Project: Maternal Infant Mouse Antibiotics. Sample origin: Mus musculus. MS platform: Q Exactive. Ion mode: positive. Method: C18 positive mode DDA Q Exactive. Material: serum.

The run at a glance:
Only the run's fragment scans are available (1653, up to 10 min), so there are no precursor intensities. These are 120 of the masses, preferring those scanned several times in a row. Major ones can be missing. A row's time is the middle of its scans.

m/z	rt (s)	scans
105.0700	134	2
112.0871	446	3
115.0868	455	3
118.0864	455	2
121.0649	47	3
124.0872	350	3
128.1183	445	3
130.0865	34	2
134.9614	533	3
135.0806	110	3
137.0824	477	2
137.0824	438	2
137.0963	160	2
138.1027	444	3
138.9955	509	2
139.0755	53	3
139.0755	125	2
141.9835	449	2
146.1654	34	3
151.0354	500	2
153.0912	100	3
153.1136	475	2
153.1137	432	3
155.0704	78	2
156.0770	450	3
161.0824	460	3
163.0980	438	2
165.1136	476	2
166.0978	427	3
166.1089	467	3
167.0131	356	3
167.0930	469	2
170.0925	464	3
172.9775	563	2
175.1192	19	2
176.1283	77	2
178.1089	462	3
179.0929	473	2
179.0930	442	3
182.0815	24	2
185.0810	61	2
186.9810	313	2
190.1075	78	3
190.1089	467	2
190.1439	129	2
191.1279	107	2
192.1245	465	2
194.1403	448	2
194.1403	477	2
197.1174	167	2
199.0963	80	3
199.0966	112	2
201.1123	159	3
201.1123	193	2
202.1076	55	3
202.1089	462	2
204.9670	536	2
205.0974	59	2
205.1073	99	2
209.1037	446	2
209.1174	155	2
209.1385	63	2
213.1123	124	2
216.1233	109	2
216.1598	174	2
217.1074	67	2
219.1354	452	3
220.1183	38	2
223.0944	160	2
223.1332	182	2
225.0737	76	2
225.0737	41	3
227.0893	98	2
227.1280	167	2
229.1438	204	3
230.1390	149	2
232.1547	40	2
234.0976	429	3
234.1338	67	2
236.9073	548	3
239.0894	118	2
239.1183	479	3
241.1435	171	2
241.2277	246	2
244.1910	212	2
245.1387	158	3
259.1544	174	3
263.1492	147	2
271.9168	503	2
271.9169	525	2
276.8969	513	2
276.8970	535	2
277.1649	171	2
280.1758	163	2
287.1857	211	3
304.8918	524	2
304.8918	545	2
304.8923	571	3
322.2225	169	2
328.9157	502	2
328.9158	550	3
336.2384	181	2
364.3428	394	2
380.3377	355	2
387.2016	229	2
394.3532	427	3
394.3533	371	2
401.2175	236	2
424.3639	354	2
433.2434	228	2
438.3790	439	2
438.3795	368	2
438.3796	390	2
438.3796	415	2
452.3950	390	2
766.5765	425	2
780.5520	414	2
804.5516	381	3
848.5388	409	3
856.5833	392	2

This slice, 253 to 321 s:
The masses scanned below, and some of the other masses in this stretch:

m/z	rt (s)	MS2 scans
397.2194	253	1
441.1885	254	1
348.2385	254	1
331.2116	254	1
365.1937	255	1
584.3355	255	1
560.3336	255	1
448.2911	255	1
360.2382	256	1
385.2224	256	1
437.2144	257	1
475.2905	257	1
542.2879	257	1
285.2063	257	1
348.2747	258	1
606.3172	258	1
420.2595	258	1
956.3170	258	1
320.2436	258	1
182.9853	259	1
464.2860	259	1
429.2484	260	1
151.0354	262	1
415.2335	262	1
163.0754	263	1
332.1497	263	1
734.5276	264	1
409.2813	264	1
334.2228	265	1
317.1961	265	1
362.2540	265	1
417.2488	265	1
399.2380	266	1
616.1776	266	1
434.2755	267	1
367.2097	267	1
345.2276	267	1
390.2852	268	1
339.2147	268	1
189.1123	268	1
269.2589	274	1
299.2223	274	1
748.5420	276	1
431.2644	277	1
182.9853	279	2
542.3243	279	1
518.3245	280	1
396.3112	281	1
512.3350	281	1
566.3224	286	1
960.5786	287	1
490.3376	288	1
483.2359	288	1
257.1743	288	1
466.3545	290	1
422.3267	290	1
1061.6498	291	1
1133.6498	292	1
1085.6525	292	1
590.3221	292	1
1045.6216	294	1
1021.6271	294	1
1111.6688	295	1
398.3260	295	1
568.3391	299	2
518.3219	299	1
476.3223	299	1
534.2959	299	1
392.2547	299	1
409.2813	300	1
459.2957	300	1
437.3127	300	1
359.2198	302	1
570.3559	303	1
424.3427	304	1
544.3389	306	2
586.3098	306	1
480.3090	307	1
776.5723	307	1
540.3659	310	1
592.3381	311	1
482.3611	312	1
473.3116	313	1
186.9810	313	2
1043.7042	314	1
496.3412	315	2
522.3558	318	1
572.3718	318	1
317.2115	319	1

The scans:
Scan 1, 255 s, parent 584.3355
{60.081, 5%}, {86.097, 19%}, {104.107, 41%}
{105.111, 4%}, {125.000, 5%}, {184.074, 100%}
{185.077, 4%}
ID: Tentatively the lipid LPC 22:6;O (C30H50NO8P, [M+H]+).

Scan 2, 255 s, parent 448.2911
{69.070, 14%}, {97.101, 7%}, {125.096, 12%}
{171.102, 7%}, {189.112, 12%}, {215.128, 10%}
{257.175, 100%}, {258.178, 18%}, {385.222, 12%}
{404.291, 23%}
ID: Fragment formulas: 385.222 C20H33O7+, 257.175 C14H25O4+, 215.128 C11H19O4+, 189.112 C9H17O4+, 125.096 C8H13O+, 69.070 C5H9+. Likely formula C22H38O8 ([M+NH4]+, ion C22H42NO8+).
Possible structures for C22H38O8 [M+NH4]+ (probability): CC(C)(COC(=O)CCCCCCCC(=O)O)COC(=O)CCCCCCC(=O)O (in silico), p=0.12 | not listed, p=0.88

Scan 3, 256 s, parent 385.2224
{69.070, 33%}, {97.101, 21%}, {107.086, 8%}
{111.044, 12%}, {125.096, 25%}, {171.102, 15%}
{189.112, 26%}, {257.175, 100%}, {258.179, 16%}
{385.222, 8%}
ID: Ion formula probably C20H33O7+. This ion alone may not settle the call.

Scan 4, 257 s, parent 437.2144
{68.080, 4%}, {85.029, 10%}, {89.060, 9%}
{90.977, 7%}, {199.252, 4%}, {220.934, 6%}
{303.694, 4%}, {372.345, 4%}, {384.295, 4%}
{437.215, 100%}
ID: Ion formula probably C21H34NaO8+. This ion alone may not settle the call.

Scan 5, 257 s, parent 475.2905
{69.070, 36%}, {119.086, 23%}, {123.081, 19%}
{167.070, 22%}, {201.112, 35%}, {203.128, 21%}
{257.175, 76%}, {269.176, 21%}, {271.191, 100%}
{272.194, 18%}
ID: Fragments: 271.191 C15H27O4+, 257.175 C14H25O4+, 201.112 C10H17O4+, 69.070 C5H9+. Ion formula probably C24H43O9+.

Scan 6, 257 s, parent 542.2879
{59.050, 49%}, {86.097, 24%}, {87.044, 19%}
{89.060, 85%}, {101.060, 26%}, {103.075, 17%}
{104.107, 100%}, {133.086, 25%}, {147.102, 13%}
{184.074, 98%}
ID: Fragments with one fitting formula: 133.086 C6H13O3+, 104.107 C5H14NO+, 101.060 C5H9O2+, 89.060 C4H9O2+, 59.050 C3H7O+. Possible markers: 133.086 (polyethylene glycol unit), 104.107 (choline), 89.060 (polyethylene glycol unit). Candidate ion formulas, none certain: C27H45NO8P+, score 0.47. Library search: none.

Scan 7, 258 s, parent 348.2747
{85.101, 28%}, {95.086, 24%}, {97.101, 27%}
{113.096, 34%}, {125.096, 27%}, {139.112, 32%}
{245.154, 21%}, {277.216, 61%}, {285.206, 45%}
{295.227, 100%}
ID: Tentatively the lipid FA 18:1;O3 (C18H34O5, [M+NH4]+).

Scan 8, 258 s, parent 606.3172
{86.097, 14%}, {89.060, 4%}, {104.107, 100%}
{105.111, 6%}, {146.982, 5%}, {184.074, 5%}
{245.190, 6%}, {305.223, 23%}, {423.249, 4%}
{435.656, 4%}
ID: Elutes with scan 1, and the two masses fit one molecule, C30H50NO8P, as [M+H]+ there and [M+Na]+ here. Tentatively the lipid LPC 22:6;O (C30H50NO8P, [M+Na]+). This ion alone may not settle the call.

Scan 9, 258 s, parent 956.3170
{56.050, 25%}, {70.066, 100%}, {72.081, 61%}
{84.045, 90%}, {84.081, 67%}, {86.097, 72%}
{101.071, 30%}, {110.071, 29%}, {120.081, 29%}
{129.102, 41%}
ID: Fragments with one fitting formula: 86.097 C5H12N+, 84.081 C5H10N+, 84.045 C4H6NO+, 72.081 C4H10N+, 70.066 C4H8N+. Possible markers: 86.097 (leucine or isoleucine immonium), 84.081 (lysine or pipecolate immonium), 84.045 (glutamate or glutamine fragment). Formula: undetermined. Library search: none.

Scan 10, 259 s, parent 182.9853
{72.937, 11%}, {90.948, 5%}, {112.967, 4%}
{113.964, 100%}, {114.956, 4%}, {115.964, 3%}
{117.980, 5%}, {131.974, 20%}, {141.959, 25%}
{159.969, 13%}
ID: Reads as inorganic or metal-containing ion.

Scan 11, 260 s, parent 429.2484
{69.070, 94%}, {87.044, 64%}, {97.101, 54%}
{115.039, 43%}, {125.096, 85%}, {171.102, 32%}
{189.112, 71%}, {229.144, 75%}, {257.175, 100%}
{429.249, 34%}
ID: Fragment formulas: 257.175 C14H25O4+, 125.096 C8H13O+, 69.070 C5H9+. Likely formula C22H36O8 ([M+H]+, ion C22H37O8+).

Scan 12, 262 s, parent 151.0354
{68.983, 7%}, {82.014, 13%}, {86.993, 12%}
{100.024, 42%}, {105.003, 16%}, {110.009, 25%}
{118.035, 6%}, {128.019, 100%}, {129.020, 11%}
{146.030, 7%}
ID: Likely magnesium adduct ion: MgC5H7N2O2+.

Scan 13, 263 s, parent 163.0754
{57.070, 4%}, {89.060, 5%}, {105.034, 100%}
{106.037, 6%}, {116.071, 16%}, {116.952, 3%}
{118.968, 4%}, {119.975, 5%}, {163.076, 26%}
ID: The ion is C10H11O2+. A better scan would help confirm this.
Possible structures for C10H10O2 [M+H]+ (probability): Benzoylacetone, CC(=O)CC(=O)c1ccccc1, p=0.35 | Allyl benzoate, C=CCOC(=O)c1ccccc1, p=0.16 | not listed, p=0.49

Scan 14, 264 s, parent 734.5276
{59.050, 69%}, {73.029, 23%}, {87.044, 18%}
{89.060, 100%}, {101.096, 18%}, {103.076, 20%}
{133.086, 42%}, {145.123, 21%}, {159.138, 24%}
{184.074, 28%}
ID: Likely formula C35H72O14 ([M+NH4]+, ion C35H76NO14+). Likely class: Organooxygen compounds.

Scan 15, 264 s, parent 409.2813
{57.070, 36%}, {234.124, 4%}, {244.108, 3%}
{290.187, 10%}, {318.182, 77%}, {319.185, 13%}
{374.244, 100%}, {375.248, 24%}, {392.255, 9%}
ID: Precursor loses H2O + NH3 to 374.244. Peaks explained: 392.255 C21H34N3O4+, 374.244 C21H32N3O3+, 290.187 C16H24N3O2+, 57.070 C4H9+. Likely formula C21H33N3O4 ([M+NH4]+, ion C21H37N4O4+).
Possible structures for C21H33N3O4 [M+NH4]+ (probability): CC(C)(C)C(=O)Nc1cc(NC(=O)C(C)(C)C)c(O)c(NC(=O)C(C)(C)C)c1 (in silico), p=0.19 | not listed, p=0.81

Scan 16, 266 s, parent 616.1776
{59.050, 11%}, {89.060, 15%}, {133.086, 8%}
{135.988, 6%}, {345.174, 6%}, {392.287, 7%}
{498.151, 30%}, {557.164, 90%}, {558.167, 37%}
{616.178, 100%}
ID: Fragments with one fitting formula: 133.086 C6H13O3+, 89.060 C4H9O2+, 59.050 C3H7O+. Possible markers: 89.060 (polyethylene glycol unit). Formula: undetermined. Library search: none.

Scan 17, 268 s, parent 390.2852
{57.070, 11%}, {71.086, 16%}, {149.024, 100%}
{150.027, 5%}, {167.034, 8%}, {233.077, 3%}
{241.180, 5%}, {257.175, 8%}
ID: Fragments with one fitting formula: 71.086 C5H11+, 57.070 C4H9+. Formula: undetermined. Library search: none.

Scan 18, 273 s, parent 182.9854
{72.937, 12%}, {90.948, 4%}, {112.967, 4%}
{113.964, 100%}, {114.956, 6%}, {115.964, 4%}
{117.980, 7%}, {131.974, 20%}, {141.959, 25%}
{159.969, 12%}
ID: Reads as inorganic or metal-containing ion.

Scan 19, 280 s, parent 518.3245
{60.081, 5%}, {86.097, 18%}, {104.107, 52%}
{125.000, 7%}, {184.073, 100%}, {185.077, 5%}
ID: Assigned product ions: 184.073 C5H15NO4P+, 125.000 C2H6O4P+, 104.107 C5H14NO+, 86.097 C5H12N+, 60.081 C3H10N+. lysophosphatidylcholine; LPC 18:3; C26H48NO7P; [M+H]+.

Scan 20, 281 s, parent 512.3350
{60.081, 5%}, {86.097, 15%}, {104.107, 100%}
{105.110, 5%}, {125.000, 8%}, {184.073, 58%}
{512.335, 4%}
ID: Tentatively the lipid LPC 16:0;O (C24H50NO8P, [M+H]+).

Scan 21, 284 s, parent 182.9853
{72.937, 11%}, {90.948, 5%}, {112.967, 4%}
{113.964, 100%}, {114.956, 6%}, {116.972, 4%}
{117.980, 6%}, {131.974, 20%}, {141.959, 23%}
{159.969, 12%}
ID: Reads as inorganic or metal-containing ion.

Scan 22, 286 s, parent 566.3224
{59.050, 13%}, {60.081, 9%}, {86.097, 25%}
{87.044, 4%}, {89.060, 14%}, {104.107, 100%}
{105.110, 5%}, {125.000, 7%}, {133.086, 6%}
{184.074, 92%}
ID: The ion is C28H50NNaO7P+. Likely class: Glycerophospholipids. A better scan would help confirm this.

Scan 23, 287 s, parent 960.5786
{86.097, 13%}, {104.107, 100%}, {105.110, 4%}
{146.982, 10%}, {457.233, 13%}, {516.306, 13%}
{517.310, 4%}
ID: Fragments with one fitting formula: 104.107 C5H14NO+, 86.097 C5H12N+. Possible markers: 104.107 (choline). Formula: undetermined. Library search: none.

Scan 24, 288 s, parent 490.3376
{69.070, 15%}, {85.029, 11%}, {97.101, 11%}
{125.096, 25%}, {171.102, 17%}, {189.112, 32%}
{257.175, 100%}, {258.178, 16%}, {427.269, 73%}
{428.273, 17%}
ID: Likely formula C25H44O8 ([M+NH4]+, ion C25H48NO8+).
Possible structures for C25H44O8 [M+NH4]+ (probability): CCOC(=O)CCCCCCCC(=O)OCC(C)(C)COC(=O)CCCCCCCC(=O)O (in silico), p=0.13 | not listed, p=0.87

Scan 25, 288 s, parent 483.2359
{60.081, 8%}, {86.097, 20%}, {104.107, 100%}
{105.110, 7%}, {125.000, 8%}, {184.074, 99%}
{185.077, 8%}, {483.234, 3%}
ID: Fragments with one fitting formula: 104.107 C5H14NO+, 86.097 C5H12N+, 60.081 C3H10N+. Possible markers: 104.107 (choline). Formula: undetermined. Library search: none.

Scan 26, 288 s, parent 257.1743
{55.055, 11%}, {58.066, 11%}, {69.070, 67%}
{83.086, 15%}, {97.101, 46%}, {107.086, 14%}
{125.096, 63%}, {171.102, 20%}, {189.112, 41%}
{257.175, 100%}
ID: Precursor loses C5H8 to 189.112. Fragments: 189.112 C9H17O4+, 171.102 C9H15O3+, 125.096 C8H13O+, 97.101 C7H13+, 83.086 C6H11+, 69.070 C5H9+. Likely formula C14H24O4 ([M+H]+, ion C14H25O4+).
Possible structures for C14H24O4 [M+H]+ (probability): 1,7-dioxacyclohexadecane-8,16-dione, O=C1CCCCCCCC(=O)OCCCCCO1, p=0.30 | 3,3-dimethyl-1,5-dioxacyclotetradecane-6,14-dione, CC1(C)COC(=O)CCCCCCCC(=O)OC1, p=0.24 | not listed, p=0.46

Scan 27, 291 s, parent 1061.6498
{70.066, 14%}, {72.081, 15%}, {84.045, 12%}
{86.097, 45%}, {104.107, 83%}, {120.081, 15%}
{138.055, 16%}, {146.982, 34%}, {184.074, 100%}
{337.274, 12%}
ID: Fragments with one fitting formula: 138.055 C7H8NO2+, 120.081 C8H10N+, 104.107 C5H14NO+, 86.097 C5H12N+, 72.081 C4H10N+. Possible markers: 104.107 (choline). Formula: undetermined. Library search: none.

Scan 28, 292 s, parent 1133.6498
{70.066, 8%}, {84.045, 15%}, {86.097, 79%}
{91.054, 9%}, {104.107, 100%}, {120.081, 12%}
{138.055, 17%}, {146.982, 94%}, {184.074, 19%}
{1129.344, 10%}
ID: Fragments with one fitting formula: 138.055 C7H8NO2+, 120.081 C8H10N+, 104.107 C5H14NO+, 86.097 C5H12N+, 84.045 C4H6NO+. Possible markers: 104.107 (choline). Formula: undetermined. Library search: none.

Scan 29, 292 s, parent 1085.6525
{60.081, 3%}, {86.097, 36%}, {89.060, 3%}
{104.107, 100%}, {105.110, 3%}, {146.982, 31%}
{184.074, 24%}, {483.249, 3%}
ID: Assigned product ions: 104.107 C5H14NO+, 86.097 C5H12N+. Ion formula probably C54H100N2NaO14P2+.

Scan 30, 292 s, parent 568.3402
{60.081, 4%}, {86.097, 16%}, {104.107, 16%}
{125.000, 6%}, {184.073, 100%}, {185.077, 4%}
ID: Fragment formulas: 184.073 C5H15NO4P+, 104.107 C5H14NO+. LPC 22:6, C30H50NO7P, [M+H]+; lysophosphatidylcholine by its class-specific fragments.

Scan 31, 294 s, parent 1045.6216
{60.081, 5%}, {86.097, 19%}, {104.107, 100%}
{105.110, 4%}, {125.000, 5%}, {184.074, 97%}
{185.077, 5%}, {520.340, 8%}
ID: Fragments with one fitting formula: 104.107 C5H14NO+, 86.097 C5H12N+, 60.081 C3H10N+. Possible markers: 104.107 (choline). Formula: undetermined. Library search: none.

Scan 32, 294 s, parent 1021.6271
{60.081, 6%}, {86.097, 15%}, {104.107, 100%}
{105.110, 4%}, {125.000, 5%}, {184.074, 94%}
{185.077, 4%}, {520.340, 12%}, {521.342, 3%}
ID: Fragments with one fitting formula: 104.107 C5H14NO+, 86.097 C5H12N+, 60.081 C3H10N+. Possible markers: 104.107 (choline). Formula: undetermined. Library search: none.

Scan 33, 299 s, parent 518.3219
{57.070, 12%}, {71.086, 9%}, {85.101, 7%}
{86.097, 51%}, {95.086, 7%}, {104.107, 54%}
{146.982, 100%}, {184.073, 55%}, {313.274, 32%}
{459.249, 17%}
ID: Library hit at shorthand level: LPC 16:0 | C24H50NO7P | [M+Na]+. Belongs to lysophosphatidylcholine.

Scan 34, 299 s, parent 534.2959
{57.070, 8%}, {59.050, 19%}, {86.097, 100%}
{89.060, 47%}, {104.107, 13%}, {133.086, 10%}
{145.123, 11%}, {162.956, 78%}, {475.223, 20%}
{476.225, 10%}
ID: Elutes with scan 33, and the two masses fit one molecule, C24H50NO7P, as [M+Na]+ there and [M+K]+ here. That would make the ion C24H50KNO7P+.

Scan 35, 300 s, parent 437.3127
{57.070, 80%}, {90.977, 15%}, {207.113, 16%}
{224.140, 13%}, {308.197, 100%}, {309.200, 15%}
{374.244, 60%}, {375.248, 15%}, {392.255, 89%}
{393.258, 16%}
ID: Precursor loses C2H7N to 392.255. Fragments: 392.255 C21H34N3O4+, 308.197 C16H26N3O3+. Ion formula probably C23H41N4O4+.

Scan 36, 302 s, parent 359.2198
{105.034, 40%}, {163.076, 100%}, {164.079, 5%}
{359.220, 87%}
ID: Ion formula probably C20H32NaO4+. This ion alone may not settle the call.

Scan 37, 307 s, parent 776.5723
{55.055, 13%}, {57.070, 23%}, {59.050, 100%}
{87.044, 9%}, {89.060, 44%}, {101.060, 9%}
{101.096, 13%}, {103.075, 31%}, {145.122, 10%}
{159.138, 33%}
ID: Likely formula C38H78O14 ([M+NH4]+, ion C38H82NO14+).

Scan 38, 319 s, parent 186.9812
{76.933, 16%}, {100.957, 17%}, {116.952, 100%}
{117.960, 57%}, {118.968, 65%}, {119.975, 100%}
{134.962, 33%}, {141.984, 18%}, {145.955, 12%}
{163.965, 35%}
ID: Reads as inorganic or metal-containing ion.

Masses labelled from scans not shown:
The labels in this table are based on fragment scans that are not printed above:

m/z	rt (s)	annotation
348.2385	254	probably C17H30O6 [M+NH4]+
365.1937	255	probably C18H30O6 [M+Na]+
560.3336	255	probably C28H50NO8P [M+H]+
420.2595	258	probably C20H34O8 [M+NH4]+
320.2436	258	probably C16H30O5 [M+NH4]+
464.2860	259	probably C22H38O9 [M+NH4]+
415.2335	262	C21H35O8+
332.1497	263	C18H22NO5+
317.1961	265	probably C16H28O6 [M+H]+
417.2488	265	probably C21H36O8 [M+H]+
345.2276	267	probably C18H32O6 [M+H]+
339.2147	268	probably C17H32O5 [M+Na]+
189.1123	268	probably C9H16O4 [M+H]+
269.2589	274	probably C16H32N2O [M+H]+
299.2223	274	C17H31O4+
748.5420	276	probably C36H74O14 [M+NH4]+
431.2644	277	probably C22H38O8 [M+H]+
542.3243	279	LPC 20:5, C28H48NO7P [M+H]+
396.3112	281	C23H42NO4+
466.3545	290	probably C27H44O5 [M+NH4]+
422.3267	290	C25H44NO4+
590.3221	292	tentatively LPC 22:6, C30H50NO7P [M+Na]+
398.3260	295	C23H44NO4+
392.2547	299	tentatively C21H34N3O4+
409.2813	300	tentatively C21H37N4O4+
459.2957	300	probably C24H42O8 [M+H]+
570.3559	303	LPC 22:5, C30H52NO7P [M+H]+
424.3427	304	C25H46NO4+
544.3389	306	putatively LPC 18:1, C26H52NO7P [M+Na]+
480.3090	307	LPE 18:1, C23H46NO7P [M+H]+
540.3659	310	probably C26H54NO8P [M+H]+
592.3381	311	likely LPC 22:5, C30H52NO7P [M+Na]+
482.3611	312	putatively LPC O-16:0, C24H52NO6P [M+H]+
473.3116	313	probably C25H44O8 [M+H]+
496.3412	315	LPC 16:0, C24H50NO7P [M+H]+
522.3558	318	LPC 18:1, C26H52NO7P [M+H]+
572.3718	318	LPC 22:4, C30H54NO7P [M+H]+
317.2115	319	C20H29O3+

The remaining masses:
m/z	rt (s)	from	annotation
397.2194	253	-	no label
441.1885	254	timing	probably [M+K]+ of the molecule that gives 420.2595 (C20H34O8)
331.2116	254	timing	probably [M+H]+ of the molecule that gives 348.2385 (C17H30O6)
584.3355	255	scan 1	tentatively LPC 22:6;O, C30H50NO8P [M+H]+
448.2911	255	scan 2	probably C22H38O8 [M+NH4]+
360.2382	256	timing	probably [M+NH4]+ of the molecule that gives 365.1937 (C18H30O6)
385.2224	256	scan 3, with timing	probably [M+H-H2O]+ of the molecule that gives 420.2595 (C20H34O8)
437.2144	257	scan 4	tentatively C21H34NaO8+
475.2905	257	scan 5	tentatively C24H43O9+
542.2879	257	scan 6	no label
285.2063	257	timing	probably [M+H-H2O]+ of the molecule that gives 320.2436 (C16H30O5)
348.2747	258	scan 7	tentatively FA 18:1;O3, C18H34O5 [M+NH4]+
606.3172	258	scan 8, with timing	probably [M+Na]+ of the molecule that gives 584.3355 (tentatively LPC 22:6;O)
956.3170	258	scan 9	no label
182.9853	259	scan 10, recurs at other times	probably an inorganic or metal-containing ion (perhaps background, or a peak's tail)
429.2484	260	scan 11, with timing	probably [M+H-H2O]+ of the molecule that gives 464.2860 (C22H38O9)
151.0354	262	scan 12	probably a magnesium adduct ion
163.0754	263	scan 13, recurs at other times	probably C10H11O2+ (perhaps background, or a peak's tail)
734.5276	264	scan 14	probably C35H72O14 [M+NH4]+
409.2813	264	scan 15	probably C21H33N3O4 [M+NH4]+
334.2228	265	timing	probably [M+NH4]+ of the molecule that gives 317.1961 (C16H28O6)
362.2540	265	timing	probably [M+NH4]+ of the molecule that gives 345.2276 (C18H32O6)
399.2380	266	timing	probably [M+H-H2O]+ of the molecule that gives 417.2488 (C21H36O8)
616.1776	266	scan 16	no label
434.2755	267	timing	probably [M+NH4]+ of the molecule that gives 417.2488 (C21H36O8)
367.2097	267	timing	probably [M+Na]+ of the molecule that gives 345.2276 (C18H32O6)
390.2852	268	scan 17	no label
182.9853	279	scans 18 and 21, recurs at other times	probably an inorganic or metal-containing ion (perhaps background, or a peak's tail)
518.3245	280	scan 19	LPC 18:3, C26H48NO7P [M+H]+
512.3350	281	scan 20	tentatively LPC 16:0;O, C24H50NO8P [M+H]+
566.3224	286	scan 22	probably C28H50NNaO7P+
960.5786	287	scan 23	no label
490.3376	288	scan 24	probably C25H44O8 [M+NH4]+
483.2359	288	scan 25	no label
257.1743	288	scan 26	probably C14H24O4 [M+H]+
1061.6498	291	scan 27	no label
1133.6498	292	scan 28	no label
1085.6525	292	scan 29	tentatively C54H100N2NaO14P2+
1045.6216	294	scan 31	no label
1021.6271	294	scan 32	no label
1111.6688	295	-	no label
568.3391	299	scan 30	LPC 22:6, C30H50NO7P [M+H]+
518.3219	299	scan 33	putatively LPC 16:0, C24H50NO7P [M+Na]+
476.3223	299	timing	probably [M+NH4]+ of the molecule that gives 459.2957 (C24H42O8)
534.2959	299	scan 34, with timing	probably [M+K]+ of the molecule that gives 518.3219 (putatively LPC 16:0)
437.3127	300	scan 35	tentatively C23H41N4O4+
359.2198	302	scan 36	tentatively C20H32NaO4+
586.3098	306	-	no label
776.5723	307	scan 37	probably C38H78O14 [M+NH4]+
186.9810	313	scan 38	probably an inorganic or metal-containing ion
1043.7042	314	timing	probably [2M+H]+ of the molecule that gives 522.3558 (LPC 18:1)

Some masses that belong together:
- At 254 s, 2 masses probably come from one molecule, C17H30O6: 348.2385 [M+NH4]+ and 331.2116 [M+H]+.
- At 255 s, 2 masses probably come from one molecule, C18H30O6: 365.1937 [M+Na]+ and 360.2382 [M+NH4]+.
- At 255 s, 2 masses probably come from one molecule, tentatively LPC 22:6;O (C30H50NO8P): 584.3355 [M+H]+ and 606.3172 [M+Na]+.
- At 258 s, 3 masses probably come from one molecule, C20H34O8: 420.2595 [M+NH4]+, 441.1885 [M+K]+ and 385.2224 [M+H-H2O]+.
- At 258 s, 2 masses probably come from one molecule, C16H30O5: 320.2436 [M+NH4]+ and 285.2063 [M+H-H2O]+.
- At 259 s, 2 masses probably come from one molecule, C22H38O9: 464.2860 [M+NH4]+ and 429.2484 [M+H-H2O]+.
- At 265 s, 2 masses probably come from one molecule, C16H28O6: 317.1961 [M+H]+ and 334.2228 [M+NH4]+.
- At 265 s, 3 masses probably come from one molecule, C21H36O8: 417.2488 [M+H]+, 434.2755 [M+NH4]+ and 399.2380 [M+H-H2O]+.
- At 267 s, 3 masses probably come from one molecule, C18H32O6: 345.2276 [M+H]+, 367.2097 [M+Na]+ and 362.2540 [M+NH4]+.
- At 299 s, 2 masses probably come from one molecule, putatively LPC 16:0 (C24H50NO7P): 518.3219 [M+Na]+ and 534.2959 [M+K]+.
- At 300 s, 2 masses probably come from one molecule, C24H42O8: 459.2957 [M+H]+ and 476.3223 [M+NH4]+.
- At 318 s, 2 masses probably come from one molecule, LPC 18:1 (C26H52NO7P): 522.3558 [M+H]+ and 1043.7042 [2M+H]+.